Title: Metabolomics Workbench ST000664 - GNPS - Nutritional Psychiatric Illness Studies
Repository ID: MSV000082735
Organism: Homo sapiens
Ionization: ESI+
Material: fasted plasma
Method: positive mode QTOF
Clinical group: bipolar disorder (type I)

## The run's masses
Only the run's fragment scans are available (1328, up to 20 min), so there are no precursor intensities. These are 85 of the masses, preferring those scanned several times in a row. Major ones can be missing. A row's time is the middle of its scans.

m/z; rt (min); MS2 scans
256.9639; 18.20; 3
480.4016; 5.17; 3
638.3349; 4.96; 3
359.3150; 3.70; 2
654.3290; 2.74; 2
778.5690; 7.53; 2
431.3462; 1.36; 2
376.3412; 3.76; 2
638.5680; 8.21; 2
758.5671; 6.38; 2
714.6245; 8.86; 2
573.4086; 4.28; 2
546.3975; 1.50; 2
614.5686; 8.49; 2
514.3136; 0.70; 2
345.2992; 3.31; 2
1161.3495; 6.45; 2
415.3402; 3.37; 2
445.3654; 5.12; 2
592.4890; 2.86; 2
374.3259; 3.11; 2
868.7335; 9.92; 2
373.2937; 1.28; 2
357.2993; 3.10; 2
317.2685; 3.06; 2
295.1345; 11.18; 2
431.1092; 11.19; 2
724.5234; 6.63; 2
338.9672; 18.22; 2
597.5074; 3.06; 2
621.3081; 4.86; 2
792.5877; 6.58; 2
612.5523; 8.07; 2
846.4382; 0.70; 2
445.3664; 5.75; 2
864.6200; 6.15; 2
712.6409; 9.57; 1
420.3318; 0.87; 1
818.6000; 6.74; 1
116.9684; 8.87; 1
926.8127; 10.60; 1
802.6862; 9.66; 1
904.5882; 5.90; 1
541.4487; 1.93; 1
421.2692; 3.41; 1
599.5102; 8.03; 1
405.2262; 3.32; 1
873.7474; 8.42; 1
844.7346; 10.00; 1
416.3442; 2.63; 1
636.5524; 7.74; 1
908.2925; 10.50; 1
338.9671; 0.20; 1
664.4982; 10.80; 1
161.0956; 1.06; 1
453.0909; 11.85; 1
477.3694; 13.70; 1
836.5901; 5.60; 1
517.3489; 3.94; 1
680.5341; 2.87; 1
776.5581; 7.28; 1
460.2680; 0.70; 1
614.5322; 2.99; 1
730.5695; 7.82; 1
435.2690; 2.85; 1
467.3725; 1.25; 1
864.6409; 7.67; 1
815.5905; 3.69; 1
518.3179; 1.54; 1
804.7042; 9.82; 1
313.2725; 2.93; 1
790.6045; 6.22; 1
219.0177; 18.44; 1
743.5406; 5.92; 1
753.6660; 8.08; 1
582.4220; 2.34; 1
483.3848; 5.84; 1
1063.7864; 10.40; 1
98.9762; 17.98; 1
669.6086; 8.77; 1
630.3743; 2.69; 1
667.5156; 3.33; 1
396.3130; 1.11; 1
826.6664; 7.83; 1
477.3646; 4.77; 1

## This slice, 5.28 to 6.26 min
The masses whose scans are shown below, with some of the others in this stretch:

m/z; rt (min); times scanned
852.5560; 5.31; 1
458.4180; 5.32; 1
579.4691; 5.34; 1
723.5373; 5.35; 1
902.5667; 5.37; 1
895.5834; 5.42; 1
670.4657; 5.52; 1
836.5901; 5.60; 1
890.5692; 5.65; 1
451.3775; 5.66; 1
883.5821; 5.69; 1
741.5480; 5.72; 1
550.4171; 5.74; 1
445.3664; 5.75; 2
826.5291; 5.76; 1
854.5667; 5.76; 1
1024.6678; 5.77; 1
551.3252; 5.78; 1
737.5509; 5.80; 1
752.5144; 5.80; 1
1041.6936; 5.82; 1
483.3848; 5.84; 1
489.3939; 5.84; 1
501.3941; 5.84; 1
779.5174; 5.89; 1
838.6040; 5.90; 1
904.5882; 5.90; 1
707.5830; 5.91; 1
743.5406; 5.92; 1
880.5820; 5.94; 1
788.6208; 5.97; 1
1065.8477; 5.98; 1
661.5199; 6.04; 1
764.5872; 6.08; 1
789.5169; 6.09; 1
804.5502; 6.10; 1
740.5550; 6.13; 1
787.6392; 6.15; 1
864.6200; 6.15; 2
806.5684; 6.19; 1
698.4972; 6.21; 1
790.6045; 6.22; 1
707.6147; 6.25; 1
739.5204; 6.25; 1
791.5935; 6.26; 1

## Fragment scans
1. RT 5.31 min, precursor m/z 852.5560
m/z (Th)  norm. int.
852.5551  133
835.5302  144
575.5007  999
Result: Likely formula C43H79O13P ([M+NH4]+, ion C43H83NO13P+). (p = 0.97). Class: Glycerophospholipids.
Fragment ions: 852.5551 precursor; 835.5302 C43H80O13P+ loss of NH3; 575.5007 C37H67O4+

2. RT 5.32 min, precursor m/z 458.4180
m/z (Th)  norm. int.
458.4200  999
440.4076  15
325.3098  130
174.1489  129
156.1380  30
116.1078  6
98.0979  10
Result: Likely formula C27H55NO4 ([M+H]+, ion C27H56NO4+). (p = 0.94). Class: Fatty Acyls.
Possible structures for C27H55NO4 [M+H]+ (probability): CCCCCCCCCCCCCCCCCC(=O)OC(C)CN(CC(C)O)CC(C)O (in silico): 0.10; none of these: 0.90
Fragment ions: 458.4200 precursor; 440.4076 C27H54NO3+ loss of H2O; 325.3098 C21H41O2+; 174.1489 C9H20NO2+; 156.1380 C9H18NO+; 116.1078 C6H14NO+

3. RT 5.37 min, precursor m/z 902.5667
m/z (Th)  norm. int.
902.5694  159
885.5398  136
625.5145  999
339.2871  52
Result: Fragments are those of a phosphatidylinositol. Mass fits PI 38:5, C47H81O13P, as [M+NH4]+.

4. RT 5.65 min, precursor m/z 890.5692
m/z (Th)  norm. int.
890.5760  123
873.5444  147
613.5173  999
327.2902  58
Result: Likely formula C46H81O13P ([M+NH4]+, ion C46H85NO13P+). (p = 0.99). Class: Glycerophospholipids.
Fragment ions: 890.5760 precursor; 873.5444 C46H82O13P+ loss of NH3; 613.5173 C40H69O4+; 327.2902 C20H39O3+

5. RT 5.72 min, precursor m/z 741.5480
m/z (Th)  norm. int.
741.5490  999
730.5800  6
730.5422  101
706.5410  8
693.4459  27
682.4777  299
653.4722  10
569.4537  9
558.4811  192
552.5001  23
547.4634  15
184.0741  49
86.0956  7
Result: Likely formula C39H79N2O7P ([M+Na]+, ion C39H79N2NaO7P+). (p = 0.88). Class: Sphingolipids. A better scan would help confirm this.
Fragment ions: 741.5490 precursor; 682.4777 C36H70NNaO7P+ loss of C3H9N

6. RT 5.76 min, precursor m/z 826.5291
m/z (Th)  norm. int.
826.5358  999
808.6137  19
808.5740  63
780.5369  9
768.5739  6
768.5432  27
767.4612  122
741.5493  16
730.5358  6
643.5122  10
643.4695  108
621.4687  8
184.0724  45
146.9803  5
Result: Likely formula C46H78NO8P ([M+Na]+, ion C46H78NNaO8P+). (p = 0.93). Class: Glycerophospholipids.
Fragment ions: 826.5358 precursor; 767.4612 C43H69NaO8P+ loss of C3H9N

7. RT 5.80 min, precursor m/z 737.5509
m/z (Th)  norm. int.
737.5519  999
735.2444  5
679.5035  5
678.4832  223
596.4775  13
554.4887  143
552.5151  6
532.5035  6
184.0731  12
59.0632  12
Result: Likely formula C40H79N2O6P ([M+Na]+, ion C40H79N2NaO6P+). (p = 0.99).
Fragment ions: 737.5519 precursor; 678.4832 C37H70NNaO6P+ loss of C3H9N

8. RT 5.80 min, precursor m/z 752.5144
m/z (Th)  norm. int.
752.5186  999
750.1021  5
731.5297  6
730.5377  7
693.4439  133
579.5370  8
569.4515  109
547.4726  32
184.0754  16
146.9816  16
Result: Likely formula C40H76NO8P ([M+Na]+, ion C40H76NNaO8P+). (p = 0.98). Class: Glycerophospholipids.
Fragment ions: 752.5186 precursor; 693.4439 C37H67NaO8P+ loss of C3H9N; 184.0754 C12H10NO+; 146.9816 C2H5NaO4P+

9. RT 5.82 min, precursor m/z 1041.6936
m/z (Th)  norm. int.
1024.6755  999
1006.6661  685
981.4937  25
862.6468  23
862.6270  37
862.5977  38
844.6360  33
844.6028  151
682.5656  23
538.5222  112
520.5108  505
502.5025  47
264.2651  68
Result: Likely formula C52H97NO18 ([M+NH4]+, ion C52H101N2O18+). (p = 0.98). Class: Sphingolipids.
Fragment ions: 1024.6755 C52H98NO18+ loss of NH3; 1006.6661 C52H96NO17+ loss of H2O + NH3; 844.6028 C42H86NO15+; 502.5025 C34H64NO+

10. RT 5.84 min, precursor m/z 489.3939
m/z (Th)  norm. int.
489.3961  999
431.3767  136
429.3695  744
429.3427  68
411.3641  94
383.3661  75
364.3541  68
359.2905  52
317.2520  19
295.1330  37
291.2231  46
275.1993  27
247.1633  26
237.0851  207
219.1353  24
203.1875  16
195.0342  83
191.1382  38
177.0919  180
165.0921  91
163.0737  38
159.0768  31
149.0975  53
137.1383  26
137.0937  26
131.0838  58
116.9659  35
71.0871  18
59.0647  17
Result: Ion formula probably C31H53O4+. A better scan would help confirm this.

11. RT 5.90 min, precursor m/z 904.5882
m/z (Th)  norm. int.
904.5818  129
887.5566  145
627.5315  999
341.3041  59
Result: Likely formula C47H83O13P ([M+NH4]+, ion C47H87NO13P+). (p = 0.99). Class: Glycerophospholipids.
Fragment ions: 904.5818 precursor; 341.3041 C21H41O3+

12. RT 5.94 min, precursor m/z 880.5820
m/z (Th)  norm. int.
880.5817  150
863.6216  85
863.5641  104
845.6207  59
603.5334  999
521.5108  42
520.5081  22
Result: [M+NH4]+ of PI 36:2, C45H83O13P (rule-based lipid annotation).
Fragment ions: 863.5641 C45H84O13P+ loss of NH3; 603.5334 C39H71O4+

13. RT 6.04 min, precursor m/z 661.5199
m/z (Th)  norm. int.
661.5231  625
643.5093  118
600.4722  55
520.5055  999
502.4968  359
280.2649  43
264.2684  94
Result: Probably PE-Cer 34:1;O2, C36H73N2O6P, as [M+H]+. (p = 0.73).
Fragment ions: 661.5231 precursor; 600.4722 C34H67NO5P+ loss of C2H7NO; 502.4968 C34H64NO+; 280.2649 C18H34NO+; 264.2684 C18H34N+

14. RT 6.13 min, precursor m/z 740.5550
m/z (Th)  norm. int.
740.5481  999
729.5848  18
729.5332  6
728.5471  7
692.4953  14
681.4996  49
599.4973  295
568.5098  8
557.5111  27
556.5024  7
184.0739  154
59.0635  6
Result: [M+H]+ of PC O-34:4, C42H78NO7P (rule-based lipid annotation).
Fragment ions: 184.0739 C5H15NO4P+

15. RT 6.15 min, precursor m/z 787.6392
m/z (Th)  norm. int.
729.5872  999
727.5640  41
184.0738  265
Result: Tentatively the lipid HexCer 38:2;O3 (C44H83NO9, [M+NH4]+). (p = 0.53).
Fragment ions: 729.5872 C42H81O9+ loss of C2H6N2

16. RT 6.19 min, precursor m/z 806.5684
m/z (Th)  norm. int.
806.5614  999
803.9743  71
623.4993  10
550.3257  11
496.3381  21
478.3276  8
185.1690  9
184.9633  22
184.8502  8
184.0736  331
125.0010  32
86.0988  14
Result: phosphatidylcholine; PC 38:6; C46H80NO8P; [M+H]+. Sum composition; the individual chains are not resolved.
Fragment ions: 806.5614 precursor; 496.3381 C24H51NO7P+; 184.0736 C5H15NO4P+; 125.0010 C2H6O4P+

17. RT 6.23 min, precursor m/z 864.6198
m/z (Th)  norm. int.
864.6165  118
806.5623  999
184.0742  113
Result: Ion formula probably C46H90NO11S+. (p = 0.53)

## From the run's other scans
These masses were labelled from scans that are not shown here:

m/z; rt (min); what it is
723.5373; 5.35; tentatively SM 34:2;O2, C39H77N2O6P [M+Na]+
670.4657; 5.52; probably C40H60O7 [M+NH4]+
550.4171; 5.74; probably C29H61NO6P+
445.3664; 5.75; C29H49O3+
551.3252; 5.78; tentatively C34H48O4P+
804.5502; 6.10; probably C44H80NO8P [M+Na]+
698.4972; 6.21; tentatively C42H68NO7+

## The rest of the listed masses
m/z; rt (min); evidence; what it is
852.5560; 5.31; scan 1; probably C43H79O13P [M+NH4]+
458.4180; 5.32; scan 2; probably C27H55NO4 [M+H]+
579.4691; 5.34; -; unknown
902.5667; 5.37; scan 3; PI 38:5, C47H81O13P [M+NH4]+
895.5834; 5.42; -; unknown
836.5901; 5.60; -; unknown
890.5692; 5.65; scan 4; probably C46H81O13P [M+NH4]+
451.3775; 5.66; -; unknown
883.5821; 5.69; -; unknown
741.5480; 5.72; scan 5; probably C39H79N2O7P [M+Na]+
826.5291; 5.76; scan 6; probably C46H78NO8P [M+Na]+
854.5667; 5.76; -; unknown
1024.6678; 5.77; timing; probably [M+H]+ of the molecule that gives 1041.6936 (C52H97NO18)
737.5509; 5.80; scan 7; probably C40H79N2O6P [M+Na]+
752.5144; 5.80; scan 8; probably C40H76NO8P [M+Na]+
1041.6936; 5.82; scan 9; probably C52H97NO18 [M+NH4]+
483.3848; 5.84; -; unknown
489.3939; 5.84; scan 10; tentatively C31H53O4+
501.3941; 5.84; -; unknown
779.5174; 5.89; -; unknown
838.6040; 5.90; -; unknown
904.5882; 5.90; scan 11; probably C47H83O13P [M+NH4]+
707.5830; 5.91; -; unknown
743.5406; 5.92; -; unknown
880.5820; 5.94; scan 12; PI 36:2, C45H83O13P [M+NH4]+
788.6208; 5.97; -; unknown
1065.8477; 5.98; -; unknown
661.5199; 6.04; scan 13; likely PE-Cer 34:1;O2, C36H73N2O6P [M+H]+
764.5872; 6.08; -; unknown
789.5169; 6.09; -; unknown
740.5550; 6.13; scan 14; PC O-34:4, C42H78NO7P [M+H]+
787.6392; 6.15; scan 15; tentatively HexCer 38:2;O3, C44H83NO9 [M+NH4]+
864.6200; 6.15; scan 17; tentatively C46H90NO11S+
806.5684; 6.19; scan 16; PC 38:6, C46H80NO8P [M+H]+
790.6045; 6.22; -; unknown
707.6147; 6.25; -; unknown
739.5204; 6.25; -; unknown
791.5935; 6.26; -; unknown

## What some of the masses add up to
- At 5.82 min, 2 masses probably come from one molecule, C52H97NO18: 1041.6936 [M+NH4]+ and 1024.6678 [M+H]+.